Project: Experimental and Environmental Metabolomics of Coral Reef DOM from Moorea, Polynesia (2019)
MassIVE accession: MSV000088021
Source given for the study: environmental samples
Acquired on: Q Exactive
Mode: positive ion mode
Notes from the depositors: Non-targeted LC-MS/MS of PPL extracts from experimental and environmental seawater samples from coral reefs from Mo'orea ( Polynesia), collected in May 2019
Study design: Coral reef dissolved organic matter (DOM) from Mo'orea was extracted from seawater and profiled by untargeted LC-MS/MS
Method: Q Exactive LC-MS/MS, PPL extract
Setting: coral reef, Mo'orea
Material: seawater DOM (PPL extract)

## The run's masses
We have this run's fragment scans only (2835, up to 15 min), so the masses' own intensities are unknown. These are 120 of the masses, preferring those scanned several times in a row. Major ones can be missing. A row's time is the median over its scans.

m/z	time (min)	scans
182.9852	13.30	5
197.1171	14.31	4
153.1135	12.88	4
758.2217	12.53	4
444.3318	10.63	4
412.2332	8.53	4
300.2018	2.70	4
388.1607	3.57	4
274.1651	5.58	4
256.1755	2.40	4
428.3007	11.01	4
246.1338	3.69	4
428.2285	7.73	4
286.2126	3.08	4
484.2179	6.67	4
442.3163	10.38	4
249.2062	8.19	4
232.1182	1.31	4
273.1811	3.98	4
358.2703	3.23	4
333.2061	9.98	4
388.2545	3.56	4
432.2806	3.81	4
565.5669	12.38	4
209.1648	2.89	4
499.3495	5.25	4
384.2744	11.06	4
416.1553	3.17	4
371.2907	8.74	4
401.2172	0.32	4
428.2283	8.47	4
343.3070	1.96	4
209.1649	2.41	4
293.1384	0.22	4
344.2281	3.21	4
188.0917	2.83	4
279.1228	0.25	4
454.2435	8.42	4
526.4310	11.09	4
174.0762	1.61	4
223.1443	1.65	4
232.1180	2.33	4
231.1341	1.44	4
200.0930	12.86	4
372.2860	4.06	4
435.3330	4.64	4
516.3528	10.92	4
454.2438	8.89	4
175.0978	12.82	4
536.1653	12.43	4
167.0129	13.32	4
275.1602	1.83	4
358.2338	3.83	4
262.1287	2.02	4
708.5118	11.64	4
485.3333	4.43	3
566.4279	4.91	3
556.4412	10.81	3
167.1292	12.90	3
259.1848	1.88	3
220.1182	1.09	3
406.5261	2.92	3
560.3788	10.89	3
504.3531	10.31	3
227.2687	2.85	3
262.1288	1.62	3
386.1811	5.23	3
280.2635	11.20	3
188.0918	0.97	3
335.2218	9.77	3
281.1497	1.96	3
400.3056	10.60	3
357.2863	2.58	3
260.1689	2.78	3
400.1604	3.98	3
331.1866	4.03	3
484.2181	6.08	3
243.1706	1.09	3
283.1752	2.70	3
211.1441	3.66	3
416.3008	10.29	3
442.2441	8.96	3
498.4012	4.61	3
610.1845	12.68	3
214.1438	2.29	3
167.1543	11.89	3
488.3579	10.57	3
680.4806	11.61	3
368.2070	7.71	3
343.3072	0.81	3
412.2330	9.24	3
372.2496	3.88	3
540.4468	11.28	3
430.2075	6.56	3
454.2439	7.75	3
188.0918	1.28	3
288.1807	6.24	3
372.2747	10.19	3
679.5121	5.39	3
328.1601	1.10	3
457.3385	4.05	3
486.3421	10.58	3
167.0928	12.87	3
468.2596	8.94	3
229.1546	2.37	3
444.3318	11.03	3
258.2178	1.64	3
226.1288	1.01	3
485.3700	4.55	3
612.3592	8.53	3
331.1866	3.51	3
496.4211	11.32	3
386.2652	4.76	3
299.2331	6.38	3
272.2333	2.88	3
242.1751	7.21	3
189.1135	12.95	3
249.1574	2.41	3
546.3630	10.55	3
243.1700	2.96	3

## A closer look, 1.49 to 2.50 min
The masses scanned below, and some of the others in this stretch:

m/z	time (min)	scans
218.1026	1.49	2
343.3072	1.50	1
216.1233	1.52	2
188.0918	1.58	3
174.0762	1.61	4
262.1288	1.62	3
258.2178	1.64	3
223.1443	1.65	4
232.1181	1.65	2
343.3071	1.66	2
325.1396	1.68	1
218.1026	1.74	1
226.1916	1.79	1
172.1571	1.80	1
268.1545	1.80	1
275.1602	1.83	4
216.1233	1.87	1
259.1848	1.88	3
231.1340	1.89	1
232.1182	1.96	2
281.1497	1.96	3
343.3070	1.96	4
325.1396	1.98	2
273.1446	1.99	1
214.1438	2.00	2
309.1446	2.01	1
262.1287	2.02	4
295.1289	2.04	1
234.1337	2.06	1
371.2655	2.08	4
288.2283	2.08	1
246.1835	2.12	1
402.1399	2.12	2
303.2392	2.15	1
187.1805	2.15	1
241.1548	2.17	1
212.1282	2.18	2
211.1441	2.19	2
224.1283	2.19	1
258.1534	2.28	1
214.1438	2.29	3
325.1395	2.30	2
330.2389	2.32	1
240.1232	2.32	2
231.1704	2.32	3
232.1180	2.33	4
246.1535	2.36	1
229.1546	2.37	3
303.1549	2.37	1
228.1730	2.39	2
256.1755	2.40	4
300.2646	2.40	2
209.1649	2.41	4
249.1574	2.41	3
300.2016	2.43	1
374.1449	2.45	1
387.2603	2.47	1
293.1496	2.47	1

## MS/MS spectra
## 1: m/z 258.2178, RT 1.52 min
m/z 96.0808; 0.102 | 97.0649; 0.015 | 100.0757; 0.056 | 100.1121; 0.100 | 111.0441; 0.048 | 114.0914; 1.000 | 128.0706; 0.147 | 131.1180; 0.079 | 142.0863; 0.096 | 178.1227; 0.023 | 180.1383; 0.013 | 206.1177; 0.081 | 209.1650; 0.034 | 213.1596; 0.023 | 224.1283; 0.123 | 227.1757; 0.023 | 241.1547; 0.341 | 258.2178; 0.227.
By mass alone: 142.0863 C7H12NO2+, 131.1180 C6H15N2O+, 128.0706 C6H10NO2+, 114.0914 C6H12NO+, 100.1121 C6H14N+, 100.0757 C5H10NO+, 96.0808 C6H10N+.

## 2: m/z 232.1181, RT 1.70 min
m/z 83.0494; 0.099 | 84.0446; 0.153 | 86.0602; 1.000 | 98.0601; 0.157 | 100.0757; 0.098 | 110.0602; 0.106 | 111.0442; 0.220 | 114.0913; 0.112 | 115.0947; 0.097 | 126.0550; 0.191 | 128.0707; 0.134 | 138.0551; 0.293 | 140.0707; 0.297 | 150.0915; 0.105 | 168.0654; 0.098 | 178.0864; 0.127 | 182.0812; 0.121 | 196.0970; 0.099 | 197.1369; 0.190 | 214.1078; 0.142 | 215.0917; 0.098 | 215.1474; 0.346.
C10H18NO5+; most likely C10H17NO5 as [M+H]+. No structure assigned. Estimated probability 0.86.
Peak formulas, by exact mass:
215.0917: C10H15O5+
214.1078: C10H16NO4+
196.0970: C10H14NO3+
182.0812: C9H12NO3+
178.0864: C10H12NO2+
168.0654: C8H10NO3+
150.0915: C9H12NO+
140.0707: C7H10NO2+
138.0551: C7H8NO2+
128.0707: C6H10NO2+
126.0550: C6H8NO2+
114.0913: C6H12NO+
111.0442: C6H7O2+
110.0602: C6H8NO+
100.0757: C5H10NO+
98.0601: C5H8NO+
86.0602: C4H8NO+
84.0446: C4H6NO+
83.0494: C5H7O+

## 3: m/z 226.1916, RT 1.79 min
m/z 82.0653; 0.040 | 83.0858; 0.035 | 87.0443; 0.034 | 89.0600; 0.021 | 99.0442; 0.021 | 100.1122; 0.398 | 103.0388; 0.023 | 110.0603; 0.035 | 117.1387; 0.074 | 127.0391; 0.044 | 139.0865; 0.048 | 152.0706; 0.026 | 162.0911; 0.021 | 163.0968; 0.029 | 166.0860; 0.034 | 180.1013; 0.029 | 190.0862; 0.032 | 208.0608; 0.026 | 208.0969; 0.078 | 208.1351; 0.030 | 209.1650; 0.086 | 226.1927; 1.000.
C12H24N3O+; most likely C12H23N3O as [M+H]+. No structure assigned. Estimated probability 0.85.
Peak formulas, by exact mass:
226.1927: precursor
209.1650: C12H21N2O+
139.0865: C7H11N2O+
117.1387: C6H17N2+
110.0603: C6H8NO+
100.1122: C6H14N+
83.0858: C6H11+
82.0653: C5H8N+

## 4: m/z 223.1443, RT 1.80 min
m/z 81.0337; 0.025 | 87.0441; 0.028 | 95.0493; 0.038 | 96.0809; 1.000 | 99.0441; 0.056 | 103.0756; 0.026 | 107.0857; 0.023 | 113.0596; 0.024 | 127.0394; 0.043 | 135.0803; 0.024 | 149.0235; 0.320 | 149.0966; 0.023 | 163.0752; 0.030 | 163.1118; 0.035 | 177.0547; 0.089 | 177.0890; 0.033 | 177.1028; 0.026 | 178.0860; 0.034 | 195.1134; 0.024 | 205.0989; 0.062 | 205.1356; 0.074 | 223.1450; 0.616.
Ion formula C12H19N2O2+; adduct and structure open. A better scan would help confirm this. Estimated probability 0.96.
Peak formulas, by exact mass:
223.1450: precursor
99.0441: C5H7O2+
96.0809: C6H10N+

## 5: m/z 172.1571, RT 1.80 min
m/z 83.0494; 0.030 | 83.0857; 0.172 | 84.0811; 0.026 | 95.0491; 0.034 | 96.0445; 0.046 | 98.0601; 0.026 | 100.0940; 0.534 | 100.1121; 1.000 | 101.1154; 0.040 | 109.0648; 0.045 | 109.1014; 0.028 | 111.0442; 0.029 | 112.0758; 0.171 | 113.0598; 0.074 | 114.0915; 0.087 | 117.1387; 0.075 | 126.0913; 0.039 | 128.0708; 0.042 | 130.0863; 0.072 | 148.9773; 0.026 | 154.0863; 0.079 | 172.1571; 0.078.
By mass alone: 117.1387 C6H17N2+, 114.0915 C6H12NO+, 100.1121 C6H14N+.

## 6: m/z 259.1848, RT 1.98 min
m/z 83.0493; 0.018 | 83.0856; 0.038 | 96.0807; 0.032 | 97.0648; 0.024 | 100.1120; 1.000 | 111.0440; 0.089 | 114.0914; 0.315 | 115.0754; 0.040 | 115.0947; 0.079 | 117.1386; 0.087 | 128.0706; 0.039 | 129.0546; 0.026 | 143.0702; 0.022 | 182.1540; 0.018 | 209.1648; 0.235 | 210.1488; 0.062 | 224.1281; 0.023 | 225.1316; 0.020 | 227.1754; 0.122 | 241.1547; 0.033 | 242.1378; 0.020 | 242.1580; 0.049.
C12H24N3O3+; most likely C12H23N3O3 as [M+H]+. No structure assigned. The selected precursor is its M+1 isotope peak. Estimated probability 0.87.

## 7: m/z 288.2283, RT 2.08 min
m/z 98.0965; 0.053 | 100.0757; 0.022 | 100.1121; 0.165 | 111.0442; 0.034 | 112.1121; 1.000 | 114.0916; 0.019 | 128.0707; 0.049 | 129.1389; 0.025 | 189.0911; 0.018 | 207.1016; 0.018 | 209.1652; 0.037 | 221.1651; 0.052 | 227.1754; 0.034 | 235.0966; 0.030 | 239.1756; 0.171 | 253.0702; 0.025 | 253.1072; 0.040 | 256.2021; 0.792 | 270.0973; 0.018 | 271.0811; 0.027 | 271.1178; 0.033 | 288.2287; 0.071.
Ion formula probably C14H30N3O3+. Estimated probability 0.58.
Peak formulas, by exact mass:
288.2287: precursor
256.2021: C13H26N3O2+
239.1756: C13H23N2O2+
221.1651: C13H21N2O+
128.0707: C6H10NO2+
112.1121: C7H14N+
100.1121: C6H14N+
98.0965: C6H12N+

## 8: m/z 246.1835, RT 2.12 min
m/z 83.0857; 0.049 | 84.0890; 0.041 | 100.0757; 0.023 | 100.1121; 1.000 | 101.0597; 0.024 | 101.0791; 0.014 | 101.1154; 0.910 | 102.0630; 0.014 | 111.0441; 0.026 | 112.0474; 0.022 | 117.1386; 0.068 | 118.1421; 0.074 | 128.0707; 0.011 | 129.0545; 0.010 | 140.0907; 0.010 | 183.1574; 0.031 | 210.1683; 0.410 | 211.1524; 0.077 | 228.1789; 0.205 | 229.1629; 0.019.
By mass alone: 100.1121 C6H14N+.

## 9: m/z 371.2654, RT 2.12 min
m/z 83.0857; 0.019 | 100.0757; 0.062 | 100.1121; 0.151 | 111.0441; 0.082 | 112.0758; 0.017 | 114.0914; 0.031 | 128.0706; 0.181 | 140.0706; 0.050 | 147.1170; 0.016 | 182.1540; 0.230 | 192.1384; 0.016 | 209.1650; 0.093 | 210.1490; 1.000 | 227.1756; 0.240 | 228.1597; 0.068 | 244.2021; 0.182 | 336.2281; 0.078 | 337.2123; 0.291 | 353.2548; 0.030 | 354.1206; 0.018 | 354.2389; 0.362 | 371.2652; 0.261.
Likely N'-[6-[(6-amino-6-oxohexanoyl)amino]hexyl]hexanediamide, NC(=O)CCCCC(=O)NCCCCCCNC(=O)CCCCC(N)=O (C18H34N4O4, [M+H]+). Estimated probability 0.76.
Peak formulas, by exact mass:
371.2652: precursor
354.2389: C18H32N3O4+
336.2281: C18H30N3O3+
244.2021: C12H26N3O2+ (piece *NCCCCCCNC(=O)CCCCC(N)=O)
228.1597: C12H22NO3+
227.1756: C12H23N2O2+ (piece *CCCCCCNC(=O)CCCCC(N)=O)
210.1490: C12H20NO2+
209.1650: C12H21N2O+
182.1540: C11H20NO+
140.0706: C7H10NO2+
128.0706: C6H10NO2+ (piece *C(=O)CCCCC(N)=O)
111.0441: C6H7O2+
100.1121: C6H14N+
100.0757: C5H10NO+ (piece *CCCCC(N)=O)
Ranked candidates for C18H34N4O4 [M+H]+:
N'-[6-[(6-amino-6-oxohexanoyl)amino]hexyl]hexanediamide, NC(=O)CCCCC(=O)NCCCCCCNC(=O)CCCCC(N)=O: 76%
other: 24%

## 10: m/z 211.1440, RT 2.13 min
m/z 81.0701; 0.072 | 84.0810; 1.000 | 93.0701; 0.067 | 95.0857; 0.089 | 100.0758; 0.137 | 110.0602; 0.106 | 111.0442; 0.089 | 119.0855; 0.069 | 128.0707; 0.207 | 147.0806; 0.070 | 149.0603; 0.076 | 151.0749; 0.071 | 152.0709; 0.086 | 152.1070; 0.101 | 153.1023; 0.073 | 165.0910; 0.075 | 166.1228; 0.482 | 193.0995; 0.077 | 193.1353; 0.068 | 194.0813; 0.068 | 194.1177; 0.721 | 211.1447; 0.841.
Ion formula C11H19N2O2+; adduct and structure open. Estimated probability 1.00.
Peak formulas, by exact mass:
211.1447: precursor
194.1177: C11H16NO2+
166.1228: C10H16NO+
165.0910: C10H13O2+
153.1023: C8H13N2O+
152.1070: C9H14NO+
152.0709: C8H10NO2+
151.0749: C9H11O2+
147.0806: C10H11O+
128.0707: C6H10NO2+
119.0855: C9H11+
111.0442: C6H7O2+
110.0602: C6H8NO+
100.0758: C5H10NO+
95.0857: C7H11+
93.0701: C7H9+
84.0810: C5H10N+
81.0701: C6H9+

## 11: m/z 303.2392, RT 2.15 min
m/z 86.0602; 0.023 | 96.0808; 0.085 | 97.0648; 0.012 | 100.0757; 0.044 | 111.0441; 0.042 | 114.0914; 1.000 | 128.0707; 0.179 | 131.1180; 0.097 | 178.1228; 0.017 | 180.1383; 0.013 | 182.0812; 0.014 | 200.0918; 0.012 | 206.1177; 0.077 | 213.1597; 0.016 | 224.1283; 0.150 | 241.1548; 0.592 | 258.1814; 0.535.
Losses from the precursor: C2H7N to 258.1814. Ranked ion formulas (unconfirmed): C14H31N4O3+, score 0.52. If right, neutral C14H30N4O3, [M+H]+. Assuming C14H31N4O3+: peaks explained: 258.1814 C12H24N3O3+, 131.1180 C6H15N2O+, 128.0707 C6H10NO2+, 114.0914 C6H12NO+, 111.0441 C6H7O2+, 100.0757 C5H10NO+, 96.0808 C6H10N+.

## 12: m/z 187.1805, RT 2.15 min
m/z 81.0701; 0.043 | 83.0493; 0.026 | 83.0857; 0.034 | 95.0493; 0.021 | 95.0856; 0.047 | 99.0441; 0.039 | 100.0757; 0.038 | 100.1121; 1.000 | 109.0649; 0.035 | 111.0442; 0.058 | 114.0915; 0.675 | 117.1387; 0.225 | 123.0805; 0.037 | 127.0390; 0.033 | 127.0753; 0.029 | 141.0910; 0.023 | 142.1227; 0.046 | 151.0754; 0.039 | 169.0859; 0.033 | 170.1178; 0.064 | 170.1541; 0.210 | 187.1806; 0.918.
Ion formula probably C10H23N2O+. Another ion of the same compound would help confirm this. Estimated probability 0.90.
Peak formulas, by exact mass:
187.1806: precursor
170.1541: C10H20NO+
142.1227: C8H16NO+
117.1387: C6H17N2+
114.0915: C6H12NO+
100.1121: C6H14N+
95.0856: C7H11+
81.0701: C6H9+

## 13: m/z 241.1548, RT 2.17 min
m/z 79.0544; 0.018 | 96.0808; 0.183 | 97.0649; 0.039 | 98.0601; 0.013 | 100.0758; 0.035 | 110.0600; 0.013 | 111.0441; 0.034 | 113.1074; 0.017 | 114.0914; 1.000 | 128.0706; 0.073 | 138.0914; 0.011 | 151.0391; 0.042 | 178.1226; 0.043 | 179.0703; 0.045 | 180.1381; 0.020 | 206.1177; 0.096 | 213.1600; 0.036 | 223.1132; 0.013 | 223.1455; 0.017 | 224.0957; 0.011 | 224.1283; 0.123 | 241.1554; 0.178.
Ion formula C12H21N2O3+; adduct and structure open. Estimated probability 1.00.
Peak formulas, by exact mass:
241.1554: precursor
224.1283: C12H18NO3+
206.1177: C12H16NO2+
178.1226: C11H16NO+
128.0706: C6H10NO2+
114.0914: C6H12NO+
96.0808: C6H10N+

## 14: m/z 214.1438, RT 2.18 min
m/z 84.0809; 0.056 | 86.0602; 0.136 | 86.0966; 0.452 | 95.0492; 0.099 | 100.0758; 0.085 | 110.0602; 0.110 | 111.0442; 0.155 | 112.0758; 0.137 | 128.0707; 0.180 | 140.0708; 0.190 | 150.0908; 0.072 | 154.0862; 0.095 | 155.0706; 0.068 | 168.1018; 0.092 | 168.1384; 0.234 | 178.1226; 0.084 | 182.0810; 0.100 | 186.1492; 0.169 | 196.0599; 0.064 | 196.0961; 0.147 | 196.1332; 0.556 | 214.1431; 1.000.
Ion formula C11H20NO3+; adduct and structure open. Estimated probability 1.00.
Peak formulas, by exact mass:
214.1431: precursor
196.1332: C11H18NO2+
186.1492: C10H20NO2+
178.1226: C11H16NO+
168.1384: C10H18NO+
168.1018: C9H14NO2+
155.0706: C8H11O3+
154.0862: C8H12NO2+
150.0908: C9H12NO+
140.0708: C7H10NO2+
128.0707: C6H10NO2+
112.0758: C6H10NO+
111.0442: C6H7O2+
110.0602: C6H8NO+
100.0758: C5H10NO+
95.0492: C6H7O+
86.0966: C5H12N+
86.0602: C4H8NO+
84.0809: C5H10N+

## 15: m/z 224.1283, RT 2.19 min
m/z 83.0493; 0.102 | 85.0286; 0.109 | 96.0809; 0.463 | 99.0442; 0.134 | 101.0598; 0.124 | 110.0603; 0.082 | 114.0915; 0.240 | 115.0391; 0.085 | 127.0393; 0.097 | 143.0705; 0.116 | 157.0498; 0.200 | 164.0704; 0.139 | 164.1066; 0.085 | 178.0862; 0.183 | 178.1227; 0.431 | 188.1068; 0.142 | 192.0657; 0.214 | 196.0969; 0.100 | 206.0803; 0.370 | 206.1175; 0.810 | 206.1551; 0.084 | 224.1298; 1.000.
Ion formula C12H18NO3+; adduct and structure open. Estimated probability 0.99.
Peak formulas, by exact mass:
224.1298: precursor
206.1175: C12H16NO2+
196.0969: C10H14NO3+
188.1068: C12H14NO+
178.1227: C11H16NO+
178.0862: C10H12NO2+
164.1066: C10H14NO+
164.0704: C9H10NO2+
143.0705: C7H11O3+
127.0393: C6H7O3+
115.0391: C5H7O3+
114.0915: C6H12NO+
110.0603: C6H8NO+
101.0598: C5H9O2+
99.0442: C5H7O2+
96.0809: C6H10N+
85.0286: C4H5O2+
83.0493: C5H7O+

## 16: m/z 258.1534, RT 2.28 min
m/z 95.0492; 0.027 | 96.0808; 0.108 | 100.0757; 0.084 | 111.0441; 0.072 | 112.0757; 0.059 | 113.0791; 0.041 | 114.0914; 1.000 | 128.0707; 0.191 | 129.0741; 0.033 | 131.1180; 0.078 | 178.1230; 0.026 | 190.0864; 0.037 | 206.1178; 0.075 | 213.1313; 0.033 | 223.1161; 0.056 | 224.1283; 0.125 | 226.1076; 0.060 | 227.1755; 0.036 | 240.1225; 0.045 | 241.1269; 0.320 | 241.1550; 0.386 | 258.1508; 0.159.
Losses from the precursor: NH3 to 241.1269. By mass alone: 131.1180 C6H15N2O+, 128.0707 C6H10NO2+, 114.0914 C6H12NO+, 112.0757 C6H10NO+, 111.0441 C6H7O2+, 100.0757 C5H10NO+, 96.0808 C6H10N+.

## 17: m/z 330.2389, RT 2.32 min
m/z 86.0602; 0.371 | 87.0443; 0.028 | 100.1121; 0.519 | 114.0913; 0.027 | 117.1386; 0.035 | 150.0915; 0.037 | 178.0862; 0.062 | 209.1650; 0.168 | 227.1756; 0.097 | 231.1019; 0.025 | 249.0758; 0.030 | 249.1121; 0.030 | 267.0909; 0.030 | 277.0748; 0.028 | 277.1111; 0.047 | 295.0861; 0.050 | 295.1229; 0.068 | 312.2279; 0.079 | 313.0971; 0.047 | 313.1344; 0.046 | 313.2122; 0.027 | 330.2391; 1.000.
Ion formula C16H32N3O4+; adduct and structure open. Estimated probability 0.99.
Peak formulas, by exact mass:
330.2391: precursor
313.2122: C16H29N2O4+
312.2279: C16H30N3O3+
227.1756: C12H23N2O2+
209.1650: C12H21N2O+
178.0862: C10H12NO2+
150.0915: C9H12NO+
117.1386: C6H17N2+
114.0913: C6H12NO+
100.1121: C6H14N+
87.0443: C4H7O2+
86.0602: C4H8NO+

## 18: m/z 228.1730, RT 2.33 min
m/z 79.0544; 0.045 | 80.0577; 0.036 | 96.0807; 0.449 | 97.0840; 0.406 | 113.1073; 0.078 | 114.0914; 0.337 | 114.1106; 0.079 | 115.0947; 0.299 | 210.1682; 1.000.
By mass alone: 96.0807 C6H10N+.

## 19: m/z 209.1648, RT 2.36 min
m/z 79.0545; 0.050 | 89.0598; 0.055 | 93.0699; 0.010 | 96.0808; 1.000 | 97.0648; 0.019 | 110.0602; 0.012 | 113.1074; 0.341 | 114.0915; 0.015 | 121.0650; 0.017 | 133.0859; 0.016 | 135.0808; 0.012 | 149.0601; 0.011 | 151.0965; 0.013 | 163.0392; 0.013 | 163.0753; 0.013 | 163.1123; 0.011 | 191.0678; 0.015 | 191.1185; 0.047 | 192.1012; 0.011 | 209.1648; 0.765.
Ion formula C12H21N2O+; adduct and structure open. May be an in-source fragment. Estimated probability 0.99.
Peak formulas, by exact mass:
209.1648: precursor
113.1074: C6H13N2+
96.0808: C6H10N+
79.0545: C6H7+

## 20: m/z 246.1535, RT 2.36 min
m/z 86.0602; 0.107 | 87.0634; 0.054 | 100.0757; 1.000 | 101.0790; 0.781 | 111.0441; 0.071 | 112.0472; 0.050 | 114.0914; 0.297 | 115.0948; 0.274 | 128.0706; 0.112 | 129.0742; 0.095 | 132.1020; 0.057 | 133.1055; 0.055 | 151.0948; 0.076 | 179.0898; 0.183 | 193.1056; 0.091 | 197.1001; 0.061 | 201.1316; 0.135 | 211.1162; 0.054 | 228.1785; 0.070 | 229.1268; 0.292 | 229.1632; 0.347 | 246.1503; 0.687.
Ion formula probably C11H21N2O4+. The selected precursor is its M+1 isotope peak.

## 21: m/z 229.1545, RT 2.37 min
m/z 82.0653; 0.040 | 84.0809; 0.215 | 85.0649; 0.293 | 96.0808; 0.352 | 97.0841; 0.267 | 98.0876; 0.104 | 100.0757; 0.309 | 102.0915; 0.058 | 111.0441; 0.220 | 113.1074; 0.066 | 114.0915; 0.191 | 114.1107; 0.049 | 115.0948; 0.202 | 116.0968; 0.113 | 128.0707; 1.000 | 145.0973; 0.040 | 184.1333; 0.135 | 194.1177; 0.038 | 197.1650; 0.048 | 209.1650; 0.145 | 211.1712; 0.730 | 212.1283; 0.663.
Ion formula C11H21N2O3+; adduct and structure open. Estimated probability 0.90.
Peak formulas, by exact mass:
212.1283: C11H18NO3+
184.1333: C10H18NO2+
145.0973: C6H13N2O2+
128.0707: C6H10NO2+
114.0915: C6H12NO+
113.1074: C6H13N2+
111.0441: C6H7O2+
102.0915: C5H12NO+
100.0757: C5H10NO+
96.0808: C6H10N+
85.0649: C5H9O+
84.0809: C5H10N+

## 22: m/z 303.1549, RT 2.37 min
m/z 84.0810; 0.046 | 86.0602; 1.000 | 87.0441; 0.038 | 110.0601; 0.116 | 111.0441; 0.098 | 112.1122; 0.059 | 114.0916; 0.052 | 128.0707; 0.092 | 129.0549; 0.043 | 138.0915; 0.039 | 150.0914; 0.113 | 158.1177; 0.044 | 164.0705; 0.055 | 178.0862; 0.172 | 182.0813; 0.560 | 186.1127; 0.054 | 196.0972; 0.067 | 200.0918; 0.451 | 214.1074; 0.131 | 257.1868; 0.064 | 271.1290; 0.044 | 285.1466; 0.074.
C13H23N2O6+; most likely C13H22N2O6 as [M+H]+. No structure assigned. Estimated probability 0.94.
Peak formulas, by exact mass:
271.1290: C12H19N2O5+
214.1074: C10H16NO4+
200.0918: C9H14NO4+
196.0972: C10H14NO3+
186.1127: C9H16NO3+
182.0813: C9H12NO3+
178.0862: C10H12NO2+
164.0705: C9H10NO2+
158.1177: C8H16NO2+
150.0914: C9H12NO+
129.0549: C6H9O3+
128.0707: C6H10NO2+
114.0916: C6H12NO+
112.1122: C7H14N+
111.0441: C6H7O2+
110.0601: C6H8NO+
86.0602: C4H8NO+
84.0810: C5H10N+
Ranked candidates for C13H22N2O6 [M+H]+:
CC(NC(=O)CCCCC(=O)NCCCC(=O)O)C(=O)O (in silico): 16%
other: 84%

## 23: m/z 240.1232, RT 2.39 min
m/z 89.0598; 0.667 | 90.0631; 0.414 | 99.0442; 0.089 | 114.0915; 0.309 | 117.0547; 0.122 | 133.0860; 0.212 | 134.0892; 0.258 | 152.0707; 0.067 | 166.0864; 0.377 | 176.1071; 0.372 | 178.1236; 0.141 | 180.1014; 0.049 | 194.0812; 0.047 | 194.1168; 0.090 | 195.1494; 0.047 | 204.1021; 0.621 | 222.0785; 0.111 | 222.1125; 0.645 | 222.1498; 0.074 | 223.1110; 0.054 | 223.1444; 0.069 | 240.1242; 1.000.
C12H18NO4+; most likely C12H17NO4 as [M+H]+. No structure assigned. Estimated probability 0.97.
Peak formulas, by exact mass:
240.1242: precursor
222.1125: C12H16NO3+
204.1021: C12H14NO2+
194.1168: C11H16NO2+
194.0812: C10H12NO3+
180.1014: C10H14NO2+
178.1236: C11H16NO+
176.1071: C11H14NO+
166.0864: C9H12NO2+
152.0707: C8H10NO2+
133.0860: C6H13O3+
117.0547: C5H9O3+
114.0915: C6H12NO+
99.0442: C5H7O2+
89.0598: C4H9O2+

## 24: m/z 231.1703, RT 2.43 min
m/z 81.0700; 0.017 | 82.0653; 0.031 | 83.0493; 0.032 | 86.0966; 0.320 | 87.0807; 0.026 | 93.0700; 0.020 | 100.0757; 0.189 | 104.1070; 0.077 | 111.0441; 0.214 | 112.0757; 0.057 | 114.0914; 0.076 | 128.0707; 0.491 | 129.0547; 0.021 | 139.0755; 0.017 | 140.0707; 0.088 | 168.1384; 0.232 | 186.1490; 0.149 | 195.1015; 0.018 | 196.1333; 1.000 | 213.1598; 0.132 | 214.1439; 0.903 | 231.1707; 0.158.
C11H23N2O3+; most likely C11H22N2O3 as [M+H]+. No structure assigned. Estimated probability 0.72. Class: Fatty Acyls.
Peak formulas, by exact mass:
231.1707: precursor
214.1439: C11H20NO3+
213.1598: C11H21N2O2+
196.1333: C11H18NO2+
186.1490: C10H20NO2+
168.1384: C10H18NO+
128.0707: C6H10NO2+
114.0914: C6H12NO+
112.0757: C6H10NO+
111.0441: C6H7O2+
104.1070: C5H14NO+
100.0757: C5H10NO+
86.0966: C5H12N+
Ranked candidates for C11H22N2O3 [M+H]+:
NC(=O)CCCCC(=O)NCCCCCO (in silico): 14%
other: 86%

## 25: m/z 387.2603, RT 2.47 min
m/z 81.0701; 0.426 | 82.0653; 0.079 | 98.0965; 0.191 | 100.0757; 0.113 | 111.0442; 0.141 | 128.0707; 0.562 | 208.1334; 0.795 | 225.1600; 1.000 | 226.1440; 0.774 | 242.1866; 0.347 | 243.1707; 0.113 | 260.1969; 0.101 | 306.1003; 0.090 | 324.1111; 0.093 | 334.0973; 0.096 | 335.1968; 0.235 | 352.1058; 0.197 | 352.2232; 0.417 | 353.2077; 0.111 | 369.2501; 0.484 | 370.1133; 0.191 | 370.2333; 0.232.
C18H35N4O5+; most likely C18H34N4O5 as [M+H]+. No structure assigned. Estimated probability 0.98.
Peak formulas, by exact mass:
370.2333: C18H32N3O5+
369.2501: C18H33N4O4+
352.2232: C18H30N3O4+
260.1969: C12H26N3O3+
243.1707: C12H23N2O3+
242.1866: C12H24N3O2+
226.1440: C12H20NO3+
225.1600: C12H21N2O2+
208.1334: C12H18NO2+
128.0707: C6H10NO2+
111.0442: C6H7O2+
100.0757: C5H10NO+
98.0965: C6H12N+
82.0653: C5H8N+
81.0701: C6H9+

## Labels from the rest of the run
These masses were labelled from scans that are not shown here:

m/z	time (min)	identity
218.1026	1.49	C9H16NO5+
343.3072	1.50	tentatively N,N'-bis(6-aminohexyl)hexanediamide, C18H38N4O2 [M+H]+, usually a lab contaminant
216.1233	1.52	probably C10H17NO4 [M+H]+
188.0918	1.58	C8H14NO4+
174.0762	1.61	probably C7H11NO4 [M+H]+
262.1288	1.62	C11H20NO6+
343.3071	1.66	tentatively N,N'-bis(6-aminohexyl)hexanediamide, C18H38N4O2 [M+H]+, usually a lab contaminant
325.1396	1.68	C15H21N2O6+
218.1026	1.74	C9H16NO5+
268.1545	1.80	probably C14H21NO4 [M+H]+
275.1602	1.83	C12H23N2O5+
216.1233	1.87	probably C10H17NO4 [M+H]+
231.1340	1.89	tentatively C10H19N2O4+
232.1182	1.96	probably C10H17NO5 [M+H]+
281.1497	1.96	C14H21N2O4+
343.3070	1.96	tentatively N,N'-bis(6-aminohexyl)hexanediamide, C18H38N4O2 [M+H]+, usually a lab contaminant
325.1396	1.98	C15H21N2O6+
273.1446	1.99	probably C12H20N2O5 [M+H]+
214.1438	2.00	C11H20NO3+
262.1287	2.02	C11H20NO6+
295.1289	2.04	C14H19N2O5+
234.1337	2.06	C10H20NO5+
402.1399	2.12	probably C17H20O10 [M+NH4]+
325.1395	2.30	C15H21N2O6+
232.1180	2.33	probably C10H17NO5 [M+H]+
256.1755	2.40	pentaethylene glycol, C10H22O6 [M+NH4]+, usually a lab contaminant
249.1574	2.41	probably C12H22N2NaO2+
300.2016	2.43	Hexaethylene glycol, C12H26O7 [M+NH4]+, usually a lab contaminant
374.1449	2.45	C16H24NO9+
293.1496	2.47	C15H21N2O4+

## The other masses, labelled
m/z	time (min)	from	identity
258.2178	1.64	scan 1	unassigned
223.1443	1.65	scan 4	probably C12H19N2O2+
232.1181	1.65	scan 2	probably C10H17NO5 [M+H]+
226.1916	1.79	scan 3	probably C12H23N3O [M+H]+
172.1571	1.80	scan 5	unassigned
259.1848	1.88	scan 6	perhaps an isotope peak of C12H24N3O3+
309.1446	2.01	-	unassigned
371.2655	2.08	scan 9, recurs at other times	likely N'-[6-[(6-amino-6-oxohexanoyl)amino]hexyl]hexanediamide, C18H34N4O4 [M+H]+, usually a lab contaminant (perhaps background, or a peak's tail)
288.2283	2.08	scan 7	tentatively C14H30N3O3+
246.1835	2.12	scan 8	unassigned
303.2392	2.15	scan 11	unassigned
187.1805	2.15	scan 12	tentatively C10H23N2O+
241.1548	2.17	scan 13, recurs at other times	C12H21N2O3+ (perhaps background, or a peak's tail)
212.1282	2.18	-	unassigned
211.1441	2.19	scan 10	C11H19N2O2+
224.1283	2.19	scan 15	C12H18NO3+
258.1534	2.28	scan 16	unassigned
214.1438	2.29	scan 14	C11H20NO3+
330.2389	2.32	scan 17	C16H32N3O4+
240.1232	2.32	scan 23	probably C12H17NO4 [M+H]+
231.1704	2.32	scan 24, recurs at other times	probably C11H22N2O3 [M+H]+ (perhaps background, or a peak's tail)
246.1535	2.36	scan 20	perhaps an isotope peak of C11H21N2O4+
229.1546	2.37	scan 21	C11H21N2O3+
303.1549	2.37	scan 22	probably C13H22N2O6 [M+H]+
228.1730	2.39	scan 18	unassigned
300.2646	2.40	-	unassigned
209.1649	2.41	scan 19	C12H21N2O+
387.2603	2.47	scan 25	probably C18H34N4O5 [M+H]+